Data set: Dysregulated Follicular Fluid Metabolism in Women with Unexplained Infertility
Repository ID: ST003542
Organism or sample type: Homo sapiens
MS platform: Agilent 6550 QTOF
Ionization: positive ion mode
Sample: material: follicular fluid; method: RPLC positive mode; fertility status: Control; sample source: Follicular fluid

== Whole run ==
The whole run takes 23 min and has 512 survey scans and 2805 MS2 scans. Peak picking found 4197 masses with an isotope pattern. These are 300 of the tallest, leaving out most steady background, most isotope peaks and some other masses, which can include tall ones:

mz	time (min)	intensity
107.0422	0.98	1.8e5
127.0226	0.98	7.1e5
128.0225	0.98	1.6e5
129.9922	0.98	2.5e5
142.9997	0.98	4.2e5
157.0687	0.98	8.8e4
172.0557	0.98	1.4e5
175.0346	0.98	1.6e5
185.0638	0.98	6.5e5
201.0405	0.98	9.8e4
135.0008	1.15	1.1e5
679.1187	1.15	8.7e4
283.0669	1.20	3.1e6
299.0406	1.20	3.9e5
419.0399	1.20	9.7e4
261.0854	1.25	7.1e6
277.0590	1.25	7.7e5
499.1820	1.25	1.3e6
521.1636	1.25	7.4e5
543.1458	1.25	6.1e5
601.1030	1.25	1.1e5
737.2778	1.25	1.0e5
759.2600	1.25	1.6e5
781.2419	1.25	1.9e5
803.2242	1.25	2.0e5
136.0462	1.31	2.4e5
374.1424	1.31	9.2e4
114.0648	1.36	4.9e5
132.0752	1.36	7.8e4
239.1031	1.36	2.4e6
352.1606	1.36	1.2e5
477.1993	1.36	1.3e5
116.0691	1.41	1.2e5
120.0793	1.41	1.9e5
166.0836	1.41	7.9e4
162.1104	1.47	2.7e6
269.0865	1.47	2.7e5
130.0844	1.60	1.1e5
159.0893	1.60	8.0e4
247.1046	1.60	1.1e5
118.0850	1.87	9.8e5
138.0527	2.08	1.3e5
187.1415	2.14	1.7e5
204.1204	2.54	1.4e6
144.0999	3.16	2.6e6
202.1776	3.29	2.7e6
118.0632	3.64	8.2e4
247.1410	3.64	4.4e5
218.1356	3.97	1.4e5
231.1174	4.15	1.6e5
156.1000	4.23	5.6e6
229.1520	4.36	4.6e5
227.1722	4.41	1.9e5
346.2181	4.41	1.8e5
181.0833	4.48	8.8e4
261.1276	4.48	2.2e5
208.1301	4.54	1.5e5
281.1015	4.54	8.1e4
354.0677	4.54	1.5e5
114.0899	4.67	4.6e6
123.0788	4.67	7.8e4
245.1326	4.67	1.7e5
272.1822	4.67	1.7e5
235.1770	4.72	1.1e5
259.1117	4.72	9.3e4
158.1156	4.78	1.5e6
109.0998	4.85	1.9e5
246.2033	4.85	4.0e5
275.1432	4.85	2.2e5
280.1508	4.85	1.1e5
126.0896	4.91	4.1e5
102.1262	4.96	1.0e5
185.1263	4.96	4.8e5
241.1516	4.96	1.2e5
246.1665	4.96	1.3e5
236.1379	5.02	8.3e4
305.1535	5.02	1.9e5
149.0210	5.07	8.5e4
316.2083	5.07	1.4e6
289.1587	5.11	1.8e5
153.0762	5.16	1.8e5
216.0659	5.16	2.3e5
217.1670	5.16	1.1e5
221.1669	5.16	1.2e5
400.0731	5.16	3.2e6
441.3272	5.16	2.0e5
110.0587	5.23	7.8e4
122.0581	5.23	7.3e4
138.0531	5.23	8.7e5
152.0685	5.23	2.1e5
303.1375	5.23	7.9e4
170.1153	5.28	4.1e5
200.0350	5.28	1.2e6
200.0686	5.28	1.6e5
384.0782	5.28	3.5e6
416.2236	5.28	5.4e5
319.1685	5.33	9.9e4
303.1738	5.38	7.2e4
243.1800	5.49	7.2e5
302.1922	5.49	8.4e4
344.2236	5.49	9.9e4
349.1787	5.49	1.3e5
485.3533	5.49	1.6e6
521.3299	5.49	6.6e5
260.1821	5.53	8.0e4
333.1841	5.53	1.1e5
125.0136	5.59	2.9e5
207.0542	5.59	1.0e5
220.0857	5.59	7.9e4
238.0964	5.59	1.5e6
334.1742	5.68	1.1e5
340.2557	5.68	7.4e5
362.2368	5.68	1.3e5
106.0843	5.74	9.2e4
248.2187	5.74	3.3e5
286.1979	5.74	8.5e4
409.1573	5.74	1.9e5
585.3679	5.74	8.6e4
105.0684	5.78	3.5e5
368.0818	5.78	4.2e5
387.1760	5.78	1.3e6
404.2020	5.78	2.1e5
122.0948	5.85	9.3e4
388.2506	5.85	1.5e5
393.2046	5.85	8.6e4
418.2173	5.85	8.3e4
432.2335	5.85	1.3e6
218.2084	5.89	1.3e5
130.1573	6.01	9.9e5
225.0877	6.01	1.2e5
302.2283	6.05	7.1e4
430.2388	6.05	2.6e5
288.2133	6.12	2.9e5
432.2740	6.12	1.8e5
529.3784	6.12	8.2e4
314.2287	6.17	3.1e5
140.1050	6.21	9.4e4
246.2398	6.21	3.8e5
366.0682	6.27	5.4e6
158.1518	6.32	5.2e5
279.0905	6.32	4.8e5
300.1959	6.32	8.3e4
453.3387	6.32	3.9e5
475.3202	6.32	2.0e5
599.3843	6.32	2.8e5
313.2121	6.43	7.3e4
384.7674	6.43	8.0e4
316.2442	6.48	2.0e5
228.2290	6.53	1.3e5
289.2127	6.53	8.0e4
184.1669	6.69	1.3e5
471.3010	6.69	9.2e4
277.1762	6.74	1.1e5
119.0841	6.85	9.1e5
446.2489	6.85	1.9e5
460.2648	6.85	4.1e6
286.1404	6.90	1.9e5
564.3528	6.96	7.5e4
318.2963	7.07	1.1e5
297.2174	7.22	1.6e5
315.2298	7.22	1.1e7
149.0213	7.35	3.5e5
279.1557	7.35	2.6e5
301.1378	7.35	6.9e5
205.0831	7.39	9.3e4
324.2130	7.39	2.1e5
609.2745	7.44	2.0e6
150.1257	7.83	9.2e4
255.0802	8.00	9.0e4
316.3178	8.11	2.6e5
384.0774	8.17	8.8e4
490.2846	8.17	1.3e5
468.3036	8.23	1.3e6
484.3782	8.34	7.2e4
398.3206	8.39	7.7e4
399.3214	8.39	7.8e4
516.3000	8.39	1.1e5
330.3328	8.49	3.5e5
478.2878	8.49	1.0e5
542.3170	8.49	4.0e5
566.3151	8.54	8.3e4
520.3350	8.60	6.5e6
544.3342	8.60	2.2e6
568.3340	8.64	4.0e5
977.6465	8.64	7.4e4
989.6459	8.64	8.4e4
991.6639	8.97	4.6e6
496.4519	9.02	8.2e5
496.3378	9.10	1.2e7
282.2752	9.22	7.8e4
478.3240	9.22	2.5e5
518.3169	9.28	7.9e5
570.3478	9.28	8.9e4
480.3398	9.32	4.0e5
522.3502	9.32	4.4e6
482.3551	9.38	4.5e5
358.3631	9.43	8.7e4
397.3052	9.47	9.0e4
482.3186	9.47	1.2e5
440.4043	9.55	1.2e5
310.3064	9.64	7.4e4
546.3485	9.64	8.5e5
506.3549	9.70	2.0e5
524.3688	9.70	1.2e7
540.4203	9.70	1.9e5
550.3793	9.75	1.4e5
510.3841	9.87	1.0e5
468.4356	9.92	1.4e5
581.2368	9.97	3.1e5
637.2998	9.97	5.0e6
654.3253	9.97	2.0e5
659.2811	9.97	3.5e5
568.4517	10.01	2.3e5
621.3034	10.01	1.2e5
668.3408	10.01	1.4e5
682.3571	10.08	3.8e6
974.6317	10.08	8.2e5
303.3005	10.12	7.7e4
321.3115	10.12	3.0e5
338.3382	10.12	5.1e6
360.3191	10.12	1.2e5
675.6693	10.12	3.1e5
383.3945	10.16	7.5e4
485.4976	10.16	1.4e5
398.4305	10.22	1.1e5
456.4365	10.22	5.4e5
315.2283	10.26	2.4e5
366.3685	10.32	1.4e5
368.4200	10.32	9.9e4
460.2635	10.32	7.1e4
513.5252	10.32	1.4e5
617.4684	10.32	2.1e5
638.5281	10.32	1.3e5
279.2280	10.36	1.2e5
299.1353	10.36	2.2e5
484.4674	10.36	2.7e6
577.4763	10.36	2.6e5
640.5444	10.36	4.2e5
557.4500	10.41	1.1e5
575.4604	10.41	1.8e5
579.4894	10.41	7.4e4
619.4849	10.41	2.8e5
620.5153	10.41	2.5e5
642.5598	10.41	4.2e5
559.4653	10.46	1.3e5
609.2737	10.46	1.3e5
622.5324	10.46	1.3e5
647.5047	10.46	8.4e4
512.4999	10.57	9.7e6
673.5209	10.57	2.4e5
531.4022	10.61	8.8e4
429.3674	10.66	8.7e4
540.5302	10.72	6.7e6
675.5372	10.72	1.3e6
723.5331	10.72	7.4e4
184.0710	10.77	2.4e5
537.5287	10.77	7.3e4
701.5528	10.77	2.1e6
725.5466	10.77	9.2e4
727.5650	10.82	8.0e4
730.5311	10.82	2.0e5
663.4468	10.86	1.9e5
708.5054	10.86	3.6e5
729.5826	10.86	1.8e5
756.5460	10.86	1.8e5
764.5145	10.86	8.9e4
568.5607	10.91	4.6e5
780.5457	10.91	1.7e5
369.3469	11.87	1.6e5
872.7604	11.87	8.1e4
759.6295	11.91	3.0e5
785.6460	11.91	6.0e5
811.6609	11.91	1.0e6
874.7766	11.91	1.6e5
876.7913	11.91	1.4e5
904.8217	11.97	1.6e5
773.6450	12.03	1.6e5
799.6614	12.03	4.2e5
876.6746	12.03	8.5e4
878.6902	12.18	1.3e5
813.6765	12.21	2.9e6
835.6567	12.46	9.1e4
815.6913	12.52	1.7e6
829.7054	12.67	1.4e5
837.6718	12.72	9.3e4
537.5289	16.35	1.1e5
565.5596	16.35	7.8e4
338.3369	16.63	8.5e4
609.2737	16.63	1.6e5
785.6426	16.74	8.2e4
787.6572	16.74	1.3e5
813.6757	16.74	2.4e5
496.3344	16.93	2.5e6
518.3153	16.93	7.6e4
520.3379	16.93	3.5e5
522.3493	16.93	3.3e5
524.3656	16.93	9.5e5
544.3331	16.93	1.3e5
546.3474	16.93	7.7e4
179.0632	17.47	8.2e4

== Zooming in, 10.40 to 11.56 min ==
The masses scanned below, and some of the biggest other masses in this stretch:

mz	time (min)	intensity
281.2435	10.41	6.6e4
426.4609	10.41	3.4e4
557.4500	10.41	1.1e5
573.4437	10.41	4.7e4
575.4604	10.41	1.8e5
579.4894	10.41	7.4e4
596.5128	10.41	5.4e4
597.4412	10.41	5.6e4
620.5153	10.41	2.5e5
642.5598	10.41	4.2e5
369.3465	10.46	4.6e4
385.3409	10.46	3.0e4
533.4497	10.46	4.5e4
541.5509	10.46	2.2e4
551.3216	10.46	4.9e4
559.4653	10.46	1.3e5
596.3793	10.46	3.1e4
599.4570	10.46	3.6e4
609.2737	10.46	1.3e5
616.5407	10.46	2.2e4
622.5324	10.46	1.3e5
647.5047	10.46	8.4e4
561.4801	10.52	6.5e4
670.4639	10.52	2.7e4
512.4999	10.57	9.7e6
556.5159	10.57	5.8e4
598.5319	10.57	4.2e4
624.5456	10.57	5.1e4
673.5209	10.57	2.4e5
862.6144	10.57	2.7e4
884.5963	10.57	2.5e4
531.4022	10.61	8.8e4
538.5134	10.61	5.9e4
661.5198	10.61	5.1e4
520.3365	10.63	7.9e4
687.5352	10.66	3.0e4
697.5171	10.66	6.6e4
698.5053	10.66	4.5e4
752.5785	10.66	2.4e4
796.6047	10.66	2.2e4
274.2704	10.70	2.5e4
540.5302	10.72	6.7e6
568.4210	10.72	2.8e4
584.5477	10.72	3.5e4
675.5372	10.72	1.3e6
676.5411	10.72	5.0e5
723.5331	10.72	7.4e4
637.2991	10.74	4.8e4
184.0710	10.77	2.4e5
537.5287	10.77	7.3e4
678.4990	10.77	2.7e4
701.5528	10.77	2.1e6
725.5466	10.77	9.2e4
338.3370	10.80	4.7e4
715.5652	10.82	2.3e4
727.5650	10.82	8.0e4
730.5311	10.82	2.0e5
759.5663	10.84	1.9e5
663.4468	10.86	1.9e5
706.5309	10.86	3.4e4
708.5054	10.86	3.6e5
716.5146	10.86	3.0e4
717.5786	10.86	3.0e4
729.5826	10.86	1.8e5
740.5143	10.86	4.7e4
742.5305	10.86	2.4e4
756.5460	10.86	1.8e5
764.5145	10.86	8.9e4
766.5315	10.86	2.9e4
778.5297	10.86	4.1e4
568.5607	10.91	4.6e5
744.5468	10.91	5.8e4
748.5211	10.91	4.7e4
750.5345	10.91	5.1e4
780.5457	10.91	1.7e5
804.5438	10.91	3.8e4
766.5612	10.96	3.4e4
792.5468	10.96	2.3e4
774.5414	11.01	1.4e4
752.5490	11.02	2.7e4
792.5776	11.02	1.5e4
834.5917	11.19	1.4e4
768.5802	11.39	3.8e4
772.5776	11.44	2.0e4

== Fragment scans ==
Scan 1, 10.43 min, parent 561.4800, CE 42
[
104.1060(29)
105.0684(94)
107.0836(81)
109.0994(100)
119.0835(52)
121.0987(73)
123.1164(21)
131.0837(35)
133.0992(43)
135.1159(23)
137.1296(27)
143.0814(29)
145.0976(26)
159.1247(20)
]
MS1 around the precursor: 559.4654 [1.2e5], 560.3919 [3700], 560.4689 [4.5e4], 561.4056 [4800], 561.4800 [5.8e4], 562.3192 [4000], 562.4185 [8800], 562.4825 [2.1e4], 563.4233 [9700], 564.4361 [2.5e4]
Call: Tentative composition C36H65O4+. This scan alone may not settle the call. Much of the strong signal is not assigned to this ion.

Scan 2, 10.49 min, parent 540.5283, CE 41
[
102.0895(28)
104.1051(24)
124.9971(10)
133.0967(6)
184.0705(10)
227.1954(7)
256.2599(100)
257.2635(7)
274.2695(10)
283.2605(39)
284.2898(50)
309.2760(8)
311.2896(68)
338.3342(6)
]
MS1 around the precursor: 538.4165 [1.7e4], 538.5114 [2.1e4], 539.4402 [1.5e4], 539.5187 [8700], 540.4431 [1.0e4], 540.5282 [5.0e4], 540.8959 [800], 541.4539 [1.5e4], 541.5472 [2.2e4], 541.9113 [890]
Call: Tentative composition C34H70NO3+. This scan alone may not settle the call.

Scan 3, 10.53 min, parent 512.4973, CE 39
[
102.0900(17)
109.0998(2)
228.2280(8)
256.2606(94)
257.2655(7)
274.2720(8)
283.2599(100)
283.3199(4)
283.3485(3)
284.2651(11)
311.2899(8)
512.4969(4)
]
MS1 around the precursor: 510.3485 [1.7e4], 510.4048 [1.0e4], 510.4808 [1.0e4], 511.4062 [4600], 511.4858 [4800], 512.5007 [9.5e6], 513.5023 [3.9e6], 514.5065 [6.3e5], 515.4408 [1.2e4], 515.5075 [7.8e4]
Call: Peaks explained: 283.2599 C18H35O2+, 274.2720 C16H36NO2+, 256.2606 C16H34NO+, 102.0900 C5H12NO+. Ion formula C32H66NO3+; adduct and structure open. Likely class: Fatty Acyls.

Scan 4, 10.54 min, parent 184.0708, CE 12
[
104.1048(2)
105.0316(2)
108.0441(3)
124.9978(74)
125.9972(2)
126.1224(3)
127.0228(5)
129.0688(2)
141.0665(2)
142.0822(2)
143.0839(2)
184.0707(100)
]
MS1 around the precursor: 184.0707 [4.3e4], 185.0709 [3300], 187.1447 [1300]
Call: Ion formula C5H15NO4P+; adduct and structure open. This scan alone may not settle the call.

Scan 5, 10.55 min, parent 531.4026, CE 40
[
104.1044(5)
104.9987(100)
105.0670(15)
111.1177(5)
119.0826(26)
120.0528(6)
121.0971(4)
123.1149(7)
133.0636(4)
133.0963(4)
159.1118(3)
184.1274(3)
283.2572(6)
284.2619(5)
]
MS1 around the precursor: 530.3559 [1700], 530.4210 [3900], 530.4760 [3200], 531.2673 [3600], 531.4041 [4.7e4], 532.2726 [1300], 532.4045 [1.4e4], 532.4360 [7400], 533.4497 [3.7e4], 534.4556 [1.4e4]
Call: Tentative composition C30H59O5S+. This scan alone may not settle the call.
Chance of each structure for C30H58O5S [M+H]+:
Didodecyl 3,3'-sulphinylbispropionate, CCCCCCCCCCCCOC(=O)CC[S+]([O-])CCC(=O)OCCCCCCCCCCCC: 0.27
CCCCCCCCCCCCOC(=O)CCSCC(O)C(=O)OCCCCCCCCCCCC: 0.03
other: 0.70

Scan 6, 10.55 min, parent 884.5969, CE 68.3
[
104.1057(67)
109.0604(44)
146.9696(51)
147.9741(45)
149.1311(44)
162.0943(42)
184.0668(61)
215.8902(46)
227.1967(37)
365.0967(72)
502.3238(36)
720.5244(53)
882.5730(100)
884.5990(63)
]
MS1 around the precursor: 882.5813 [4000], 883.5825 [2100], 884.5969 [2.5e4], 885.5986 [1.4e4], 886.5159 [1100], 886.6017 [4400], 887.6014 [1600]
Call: Tentative composition C46H87NNaO13+. This ion alone may not settle the call.

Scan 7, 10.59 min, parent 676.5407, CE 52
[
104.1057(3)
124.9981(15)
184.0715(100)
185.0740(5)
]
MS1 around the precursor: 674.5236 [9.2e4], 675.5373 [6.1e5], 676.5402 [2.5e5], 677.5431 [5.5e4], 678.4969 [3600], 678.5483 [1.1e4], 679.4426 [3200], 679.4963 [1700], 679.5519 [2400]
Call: Probably SM 32:1;O2, C37H75N2O6P, as [M+H]+. The selected precursor is its M+1 isotope peak.

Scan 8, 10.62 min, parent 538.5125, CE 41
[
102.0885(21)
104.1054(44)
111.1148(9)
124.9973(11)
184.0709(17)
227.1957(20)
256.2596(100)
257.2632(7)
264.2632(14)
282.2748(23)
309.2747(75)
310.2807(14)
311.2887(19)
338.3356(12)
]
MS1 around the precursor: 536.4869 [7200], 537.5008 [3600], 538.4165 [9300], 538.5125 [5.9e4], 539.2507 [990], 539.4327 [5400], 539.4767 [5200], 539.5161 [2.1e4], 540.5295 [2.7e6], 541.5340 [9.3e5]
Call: Ion formula C34H68NO3+; adduct and structure open. This scan alone may not settle the call. Much of the strong signal is not assigned to this ion.

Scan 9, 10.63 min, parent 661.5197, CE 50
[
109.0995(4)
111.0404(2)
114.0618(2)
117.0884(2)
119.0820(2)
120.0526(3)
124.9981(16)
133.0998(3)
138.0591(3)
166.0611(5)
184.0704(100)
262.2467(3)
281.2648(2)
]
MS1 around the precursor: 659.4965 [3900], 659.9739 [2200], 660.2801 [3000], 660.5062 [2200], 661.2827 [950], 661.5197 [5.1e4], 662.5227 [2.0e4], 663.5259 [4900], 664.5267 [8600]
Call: sphingomyelin; SM 31:1;O2; C36H73N2O6P; [M+H]+.

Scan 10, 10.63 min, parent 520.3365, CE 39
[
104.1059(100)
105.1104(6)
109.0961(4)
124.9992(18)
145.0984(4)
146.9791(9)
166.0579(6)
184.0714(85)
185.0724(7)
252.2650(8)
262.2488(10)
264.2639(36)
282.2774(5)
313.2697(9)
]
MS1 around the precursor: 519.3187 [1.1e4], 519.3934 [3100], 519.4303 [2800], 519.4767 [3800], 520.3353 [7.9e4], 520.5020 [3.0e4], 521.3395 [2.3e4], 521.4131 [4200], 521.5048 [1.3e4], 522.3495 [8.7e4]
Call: Likely formula C26H50NO7P ([M+H]+, ion C26H51NO7P+). Likely class: Glycerophospholipids.

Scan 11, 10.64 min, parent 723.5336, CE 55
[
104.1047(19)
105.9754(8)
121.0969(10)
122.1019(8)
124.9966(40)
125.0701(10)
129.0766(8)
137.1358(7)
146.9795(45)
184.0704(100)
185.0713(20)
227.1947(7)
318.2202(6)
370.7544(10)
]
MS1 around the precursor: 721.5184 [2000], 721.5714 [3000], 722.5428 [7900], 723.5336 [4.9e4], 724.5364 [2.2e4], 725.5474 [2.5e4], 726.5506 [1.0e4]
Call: Tentative composition C41H76N2O6P+. This scan alone may not settle the call.

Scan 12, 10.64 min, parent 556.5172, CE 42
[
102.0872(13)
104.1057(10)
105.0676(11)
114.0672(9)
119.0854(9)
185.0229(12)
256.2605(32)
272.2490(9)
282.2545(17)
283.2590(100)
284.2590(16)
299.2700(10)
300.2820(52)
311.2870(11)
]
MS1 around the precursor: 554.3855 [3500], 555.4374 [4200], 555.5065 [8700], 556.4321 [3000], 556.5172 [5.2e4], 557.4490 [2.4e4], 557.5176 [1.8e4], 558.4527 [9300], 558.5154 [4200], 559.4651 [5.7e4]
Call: By mass alone: 119.0854 C9H11+, 104.1057 C5H14NO+.

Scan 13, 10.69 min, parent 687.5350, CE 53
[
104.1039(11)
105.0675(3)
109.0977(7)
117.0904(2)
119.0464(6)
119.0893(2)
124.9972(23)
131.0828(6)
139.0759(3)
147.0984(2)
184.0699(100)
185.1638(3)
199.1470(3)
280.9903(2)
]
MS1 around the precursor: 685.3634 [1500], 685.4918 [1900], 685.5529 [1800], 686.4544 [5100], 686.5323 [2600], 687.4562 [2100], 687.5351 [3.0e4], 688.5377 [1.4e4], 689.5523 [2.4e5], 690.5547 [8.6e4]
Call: Ion formula C38H76N2O6P+; adduct and structure open. This scan alone may not settle the call.

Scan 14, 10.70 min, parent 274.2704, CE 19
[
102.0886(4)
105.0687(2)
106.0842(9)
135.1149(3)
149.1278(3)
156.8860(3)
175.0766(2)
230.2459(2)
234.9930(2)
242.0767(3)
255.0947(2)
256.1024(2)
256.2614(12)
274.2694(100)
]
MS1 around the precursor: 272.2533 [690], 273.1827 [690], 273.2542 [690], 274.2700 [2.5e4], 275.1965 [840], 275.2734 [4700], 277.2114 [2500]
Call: No confident match or formula.

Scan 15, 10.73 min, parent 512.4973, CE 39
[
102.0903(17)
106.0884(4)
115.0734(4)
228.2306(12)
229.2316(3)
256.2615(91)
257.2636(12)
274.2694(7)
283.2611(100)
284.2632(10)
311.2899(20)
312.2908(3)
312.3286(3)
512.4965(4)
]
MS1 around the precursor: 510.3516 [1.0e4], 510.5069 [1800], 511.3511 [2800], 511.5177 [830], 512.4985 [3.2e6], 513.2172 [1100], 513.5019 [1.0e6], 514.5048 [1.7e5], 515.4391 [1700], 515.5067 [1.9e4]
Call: Tentative formulas, best first: C32H66NO3+, score 0.30.

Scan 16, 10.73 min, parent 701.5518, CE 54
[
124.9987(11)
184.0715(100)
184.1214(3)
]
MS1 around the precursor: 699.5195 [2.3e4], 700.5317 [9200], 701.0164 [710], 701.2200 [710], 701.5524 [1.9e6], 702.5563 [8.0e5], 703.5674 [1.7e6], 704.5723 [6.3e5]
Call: SM 34:2;O2, C39H77N2O6P, [M+H]+; sphingomyelin by its class-specific fragments.

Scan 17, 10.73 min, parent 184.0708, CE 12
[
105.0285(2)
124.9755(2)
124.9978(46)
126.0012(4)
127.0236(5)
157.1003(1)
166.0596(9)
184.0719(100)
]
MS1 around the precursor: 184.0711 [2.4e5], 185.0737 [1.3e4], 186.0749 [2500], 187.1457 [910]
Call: Elutes with scan 16, whose fragments include this mass, so it may be a piece broken off in the ion source. Going by this scan only: Ion formula C5H15NO4P+; adduct and structure open. This scan alone may not settle the call.

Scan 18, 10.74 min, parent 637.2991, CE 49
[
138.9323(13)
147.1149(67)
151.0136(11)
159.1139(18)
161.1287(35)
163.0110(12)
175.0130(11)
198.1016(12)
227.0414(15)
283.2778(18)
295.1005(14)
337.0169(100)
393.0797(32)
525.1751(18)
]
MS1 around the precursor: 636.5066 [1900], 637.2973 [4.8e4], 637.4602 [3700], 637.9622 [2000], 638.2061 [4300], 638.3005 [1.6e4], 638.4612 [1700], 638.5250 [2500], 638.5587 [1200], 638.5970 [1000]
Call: Tentative composition C33H51O8P2+. This scan alone may not settle the call.

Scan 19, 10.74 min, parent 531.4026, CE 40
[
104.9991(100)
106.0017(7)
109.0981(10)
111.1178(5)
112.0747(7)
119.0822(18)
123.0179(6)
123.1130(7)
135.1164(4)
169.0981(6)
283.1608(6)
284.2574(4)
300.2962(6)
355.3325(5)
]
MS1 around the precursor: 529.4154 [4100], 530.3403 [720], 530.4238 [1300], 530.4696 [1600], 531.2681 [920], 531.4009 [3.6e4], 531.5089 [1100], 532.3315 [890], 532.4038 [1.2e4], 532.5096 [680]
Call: Likely formula C30H58O5S ([M+H]+, ion C30H59O5S+). This scan alone may not settle the call.
Chance of each structure for C30H58O5S [M+H]+:
Didodecyl 3,3'-sulphinylbispropionate, CCCCCCCCCCCCOC(=O)CC[S+]([O-])CCC(=O)OCCCCCCCCCCCC: 0.29
CCCCCCCCCCCCOC(=O)CCSCC(O)C(=O)OCCCCCCCCCCCC: 0.03
other: 0.68

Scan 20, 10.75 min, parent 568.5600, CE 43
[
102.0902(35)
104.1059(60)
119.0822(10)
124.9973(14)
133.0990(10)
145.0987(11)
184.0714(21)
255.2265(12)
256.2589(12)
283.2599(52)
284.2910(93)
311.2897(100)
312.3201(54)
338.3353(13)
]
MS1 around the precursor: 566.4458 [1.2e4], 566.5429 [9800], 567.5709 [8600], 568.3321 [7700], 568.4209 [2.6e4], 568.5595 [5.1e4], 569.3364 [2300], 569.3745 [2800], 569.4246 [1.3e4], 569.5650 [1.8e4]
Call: By mass alone: 104.1059 C5H14NO+.

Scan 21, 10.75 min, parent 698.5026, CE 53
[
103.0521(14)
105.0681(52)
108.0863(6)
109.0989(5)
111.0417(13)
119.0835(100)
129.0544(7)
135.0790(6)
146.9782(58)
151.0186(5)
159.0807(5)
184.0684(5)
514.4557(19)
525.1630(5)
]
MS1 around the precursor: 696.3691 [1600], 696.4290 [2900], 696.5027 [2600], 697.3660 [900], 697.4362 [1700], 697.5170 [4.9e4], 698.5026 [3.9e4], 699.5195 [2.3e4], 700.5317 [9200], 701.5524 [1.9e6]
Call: By mass alone: 129.0544 C6H9O3+, 105.0681 C8H9+.

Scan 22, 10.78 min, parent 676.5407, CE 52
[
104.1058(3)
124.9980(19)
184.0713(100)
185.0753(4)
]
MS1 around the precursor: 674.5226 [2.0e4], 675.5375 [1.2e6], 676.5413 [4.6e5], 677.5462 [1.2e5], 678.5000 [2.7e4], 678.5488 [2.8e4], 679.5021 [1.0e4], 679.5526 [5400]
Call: Probably SM 32:1;O2, C37H75N2O6P, as [M+H]+. The selected precursor is its M+1 isotope peak.

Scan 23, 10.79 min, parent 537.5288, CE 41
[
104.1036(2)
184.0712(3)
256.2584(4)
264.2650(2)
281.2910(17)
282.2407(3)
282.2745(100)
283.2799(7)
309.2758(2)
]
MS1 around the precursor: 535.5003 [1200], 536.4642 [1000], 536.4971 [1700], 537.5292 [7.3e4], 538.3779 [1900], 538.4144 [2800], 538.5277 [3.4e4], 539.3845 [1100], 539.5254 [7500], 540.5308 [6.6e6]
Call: Ion formula C34H69N2O2+; adduct and structure open. This scan alone may not settle the call. Much of the strong signal is not assigned to this ion.

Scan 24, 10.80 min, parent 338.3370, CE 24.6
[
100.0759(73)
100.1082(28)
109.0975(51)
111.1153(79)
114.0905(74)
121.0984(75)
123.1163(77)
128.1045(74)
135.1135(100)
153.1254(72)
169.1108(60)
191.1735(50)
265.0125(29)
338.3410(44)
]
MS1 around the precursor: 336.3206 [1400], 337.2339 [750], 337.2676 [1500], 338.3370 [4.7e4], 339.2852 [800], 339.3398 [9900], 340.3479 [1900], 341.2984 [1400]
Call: Ion formula C22H44NO+; adduct and structure open. This scan alone may not settle the call. Much of the strong signal is not assigned to this ion.

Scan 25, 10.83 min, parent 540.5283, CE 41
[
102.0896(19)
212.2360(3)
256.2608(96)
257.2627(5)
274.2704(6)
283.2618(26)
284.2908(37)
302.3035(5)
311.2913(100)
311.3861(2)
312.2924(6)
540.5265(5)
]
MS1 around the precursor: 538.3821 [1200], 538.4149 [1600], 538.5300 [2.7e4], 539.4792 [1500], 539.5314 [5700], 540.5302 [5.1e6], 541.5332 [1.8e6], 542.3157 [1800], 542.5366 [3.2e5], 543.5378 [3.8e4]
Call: Ion formula C34H70NO3+; adduct and structure open.

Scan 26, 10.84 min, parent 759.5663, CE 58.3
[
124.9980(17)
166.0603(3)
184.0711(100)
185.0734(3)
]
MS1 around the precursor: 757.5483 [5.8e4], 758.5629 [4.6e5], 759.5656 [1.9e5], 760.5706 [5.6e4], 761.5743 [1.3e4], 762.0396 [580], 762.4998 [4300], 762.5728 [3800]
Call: Probably PC 34:2, C42H80NO8P, as [M+H]+. The selected precursor is its M+1 isotope peak.

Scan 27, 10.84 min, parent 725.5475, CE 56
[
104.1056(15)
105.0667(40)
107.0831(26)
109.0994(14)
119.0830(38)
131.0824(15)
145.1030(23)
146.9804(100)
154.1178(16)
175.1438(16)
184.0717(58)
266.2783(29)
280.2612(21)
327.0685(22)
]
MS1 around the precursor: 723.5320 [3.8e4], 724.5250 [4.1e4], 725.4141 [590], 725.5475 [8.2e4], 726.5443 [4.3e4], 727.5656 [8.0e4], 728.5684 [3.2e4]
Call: By mass alone: 109.0994 C8H13+, 104.1056 C5H14NO+.

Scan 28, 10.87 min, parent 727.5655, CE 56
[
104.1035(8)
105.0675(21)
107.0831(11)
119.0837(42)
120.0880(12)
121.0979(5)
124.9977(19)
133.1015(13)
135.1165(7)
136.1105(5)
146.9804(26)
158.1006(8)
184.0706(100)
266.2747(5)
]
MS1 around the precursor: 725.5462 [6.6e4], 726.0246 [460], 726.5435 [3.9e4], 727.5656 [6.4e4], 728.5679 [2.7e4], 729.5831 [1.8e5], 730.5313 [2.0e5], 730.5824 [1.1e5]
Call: Fragments: 124.9977 C4HN2O3+, 119.0837 C9H11+. Tentative composition C41H80N2O6P+.

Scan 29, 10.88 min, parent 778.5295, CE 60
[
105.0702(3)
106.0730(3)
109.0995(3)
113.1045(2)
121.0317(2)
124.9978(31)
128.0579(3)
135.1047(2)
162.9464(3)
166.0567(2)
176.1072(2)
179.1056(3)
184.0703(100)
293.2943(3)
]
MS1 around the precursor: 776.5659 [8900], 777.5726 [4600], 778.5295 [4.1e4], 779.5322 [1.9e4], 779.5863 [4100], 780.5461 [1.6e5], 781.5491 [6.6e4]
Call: Ion formula C42H78NNaO8P+; adduct and structure open. This ion alone may not settle the call.

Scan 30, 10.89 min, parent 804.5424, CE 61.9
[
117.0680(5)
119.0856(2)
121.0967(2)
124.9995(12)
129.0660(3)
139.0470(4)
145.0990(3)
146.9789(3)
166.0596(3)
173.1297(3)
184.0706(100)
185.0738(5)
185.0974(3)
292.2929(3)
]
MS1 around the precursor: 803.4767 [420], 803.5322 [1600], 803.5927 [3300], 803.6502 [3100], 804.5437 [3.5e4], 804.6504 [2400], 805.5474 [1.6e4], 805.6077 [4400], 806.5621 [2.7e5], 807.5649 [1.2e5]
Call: Ion formula C46H79NO8P+; adduct and structure open. Likely class: Glycerophospholipids.

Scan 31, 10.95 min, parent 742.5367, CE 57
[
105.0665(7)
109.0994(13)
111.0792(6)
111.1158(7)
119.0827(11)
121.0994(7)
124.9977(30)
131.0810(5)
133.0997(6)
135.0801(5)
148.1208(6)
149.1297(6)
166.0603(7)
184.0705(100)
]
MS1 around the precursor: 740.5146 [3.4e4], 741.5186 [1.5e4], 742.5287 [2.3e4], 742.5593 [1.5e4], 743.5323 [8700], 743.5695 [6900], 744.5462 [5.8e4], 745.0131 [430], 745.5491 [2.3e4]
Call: Fragment formulas: 121.0994 C9H13+, 111.1158 C8H15+, 111.0792 C7H11O+, 109.0994 C8H13+. Tentative composition C41H77NO8P+. Likely class: Glycerophospholipids.

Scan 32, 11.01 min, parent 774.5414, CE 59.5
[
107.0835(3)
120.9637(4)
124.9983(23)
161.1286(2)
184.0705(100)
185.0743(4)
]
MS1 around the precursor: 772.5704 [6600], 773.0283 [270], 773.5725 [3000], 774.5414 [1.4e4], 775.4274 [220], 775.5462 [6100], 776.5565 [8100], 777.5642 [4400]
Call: Tentative composition C45H77NO7P+. This ion alone may not settle the call.

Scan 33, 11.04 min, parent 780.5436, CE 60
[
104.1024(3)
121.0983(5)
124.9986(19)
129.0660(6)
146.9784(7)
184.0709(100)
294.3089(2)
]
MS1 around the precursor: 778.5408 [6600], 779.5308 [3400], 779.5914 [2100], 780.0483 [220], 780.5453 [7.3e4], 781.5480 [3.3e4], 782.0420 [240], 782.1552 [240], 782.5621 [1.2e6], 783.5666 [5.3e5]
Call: Likely formula C44H78NO8P ([M+H]+, ion C44H79NO8P+). Likely class: Glycerophospholipids.

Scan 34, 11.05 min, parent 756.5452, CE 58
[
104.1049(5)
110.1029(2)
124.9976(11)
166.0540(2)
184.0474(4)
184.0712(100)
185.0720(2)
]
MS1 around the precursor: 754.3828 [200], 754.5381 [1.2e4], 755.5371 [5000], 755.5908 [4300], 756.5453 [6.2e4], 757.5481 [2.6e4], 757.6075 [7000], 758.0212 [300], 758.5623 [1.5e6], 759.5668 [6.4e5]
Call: Level 3: PC 34:3 | C42H78NO8P | [M+H]+. Only the total of carbons and double bonds is known.

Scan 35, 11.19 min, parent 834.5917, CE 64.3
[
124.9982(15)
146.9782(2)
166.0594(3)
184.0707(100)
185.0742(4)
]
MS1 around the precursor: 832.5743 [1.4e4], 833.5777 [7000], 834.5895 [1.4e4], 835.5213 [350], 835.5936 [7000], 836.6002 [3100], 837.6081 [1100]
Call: Fragments: 184.0707 C5H15NO4P+, 124.9982 C2H6O4P+. Lipid PC 40:6 (C48H84NO8P, [M+H]+); chains and positions are not fixed.

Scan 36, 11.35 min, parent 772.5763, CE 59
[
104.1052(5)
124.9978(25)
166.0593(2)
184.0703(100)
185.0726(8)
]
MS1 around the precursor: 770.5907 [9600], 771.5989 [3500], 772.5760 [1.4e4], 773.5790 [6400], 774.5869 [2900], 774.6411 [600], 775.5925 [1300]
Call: Peaks explained: 124.9978 C2H6O4P+, 104.1052 C5H14NO+. Formula only (level 4): ion C43H83NO8P+; adduct uncertain.

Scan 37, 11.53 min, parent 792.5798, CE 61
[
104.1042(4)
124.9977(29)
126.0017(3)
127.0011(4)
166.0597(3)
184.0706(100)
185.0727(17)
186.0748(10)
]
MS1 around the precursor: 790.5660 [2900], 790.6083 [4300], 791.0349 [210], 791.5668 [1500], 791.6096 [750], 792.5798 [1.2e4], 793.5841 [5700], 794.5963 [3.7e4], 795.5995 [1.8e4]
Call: Ion formula C46H83NO7P+; adduct and structure open. Likely class: Glycerophospholipids.

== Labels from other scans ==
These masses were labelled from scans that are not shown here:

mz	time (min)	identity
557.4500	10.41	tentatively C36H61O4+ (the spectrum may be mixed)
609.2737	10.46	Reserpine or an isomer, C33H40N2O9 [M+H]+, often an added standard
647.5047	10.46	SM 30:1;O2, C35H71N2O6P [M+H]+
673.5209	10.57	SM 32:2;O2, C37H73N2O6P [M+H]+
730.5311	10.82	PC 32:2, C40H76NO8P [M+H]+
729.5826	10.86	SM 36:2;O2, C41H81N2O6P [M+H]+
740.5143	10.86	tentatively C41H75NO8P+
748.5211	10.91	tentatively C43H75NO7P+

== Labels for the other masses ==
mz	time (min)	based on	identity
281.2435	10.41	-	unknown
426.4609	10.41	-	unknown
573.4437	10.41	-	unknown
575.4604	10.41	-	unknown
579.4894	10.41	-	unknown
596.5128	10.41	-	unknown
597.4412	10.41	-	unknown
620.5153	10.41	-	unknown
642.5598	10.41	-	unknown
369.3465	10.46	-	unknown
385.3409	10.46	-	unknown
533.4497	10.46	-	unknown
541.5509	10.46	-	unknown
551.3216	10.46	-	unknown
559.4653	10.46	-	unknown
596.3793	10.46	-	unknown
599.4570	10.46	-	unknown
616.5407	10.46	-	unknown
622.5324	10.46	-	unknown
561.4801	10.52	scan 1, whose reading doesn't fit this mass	unknown
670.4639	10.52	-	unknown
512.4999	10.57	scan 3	C32H66NO3+
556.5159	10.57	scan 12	unknown
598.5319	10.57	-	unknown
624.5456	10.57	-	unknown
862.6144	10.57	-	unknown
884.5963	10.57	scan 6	tentatively C46H87NNaO13+
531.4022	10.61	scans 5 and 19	probably C30H58O5S [M+H]+
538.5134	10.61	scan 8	probably C34H68NO3+ (the spectrum may be mixed)
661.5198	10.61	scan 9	SM 31:1;O2, C36H73N2O6P [M+H]+
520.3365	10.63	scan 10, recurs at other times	probably C26H50NO7P [M+H]+ (perhaps background, or a peak's tail)
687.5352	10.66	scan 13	probably C38H76N2O6P+
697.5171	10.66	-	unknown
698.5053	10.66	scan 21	unknown
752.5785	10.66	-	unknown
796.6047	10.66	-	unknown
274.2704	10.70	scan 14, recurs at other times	unknown (perhaps background, or a peak's tail)
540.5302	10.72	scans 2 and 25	tentatively C34H70NO3+
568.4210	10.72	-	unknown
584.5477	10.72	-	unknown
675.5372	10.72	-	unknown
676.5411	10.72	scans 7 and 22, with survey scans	probably an isotope peak of 675.5372
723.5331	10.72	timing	probably [M+Na]+ of the molecule that gives 701.5528 (SM 34:2;O2)
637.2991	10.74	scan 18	tentatively C33H51O8P2+
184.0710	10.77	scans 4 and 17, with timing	C5H15NO4P+, probably an in-source fragment of the molecule that gives 701.5528 (SM 34:2;O2)
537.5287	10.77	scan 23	probably C34H69N2O2+ (the spectrum may be mixed)
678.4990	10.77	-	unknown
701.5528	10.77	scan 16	SM 34:2;O2, C39H77N2O6P [M+H]+
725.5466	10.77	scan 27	unknown
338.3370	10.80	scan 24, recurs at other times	probably C22H44NO+ (the spectrum may be mixed) (perhaps background, or a peak's tail)
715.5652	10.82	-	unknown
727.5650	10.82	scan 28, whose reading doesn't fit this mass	unknown
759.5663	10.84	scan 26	perhaps an isotope peak of C42H81NO8P+
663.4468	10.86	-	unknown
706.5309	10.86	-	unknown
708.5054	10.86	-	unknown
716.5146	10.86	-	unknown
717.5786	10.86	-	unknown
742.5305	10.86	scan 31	tentatively C41H77NO8P+
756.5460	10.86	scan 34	PC 34:3, C42H78NO8P [M+H]+
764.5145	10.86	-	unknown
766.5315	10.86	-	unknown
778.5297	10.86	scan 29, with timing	probably [M+Na]+ of the molecule that gives 756.5460 (PC 34:3)
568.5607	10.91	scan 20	unknown
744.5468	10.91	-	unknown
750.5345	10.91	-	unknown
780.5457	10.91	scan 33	probably C44H78NO8P [M+H]+
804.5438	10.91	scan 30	C46H79NO8P+
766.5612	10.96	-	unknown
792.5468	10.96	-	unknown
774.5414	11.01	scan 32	tentatively C45H77NO7P+
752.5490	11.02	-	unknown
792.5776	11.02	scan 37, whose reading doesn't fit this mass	unknown
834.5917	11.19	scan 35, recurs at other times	PC 40:6, C48H84NO8P [M+H]+ (perhaps background, or a peak's tail)
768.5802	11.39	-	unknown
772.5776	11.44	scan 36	C43H83NO8P+

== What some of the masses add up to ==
- At 10.77 min, 3 masses probably come from one molecule, SM 34:2;O2 (C39H77N2O6P): 701.5528 [M+H]+, 723.5331 [M+Na]+ and 184.0710 fragment.
- At 10.86 min, 2 masses probably come from one molecule, PC 34:3 (C42H78NO8P): 756.5460 [M+H]+ and 778.5297 [M+Na]+.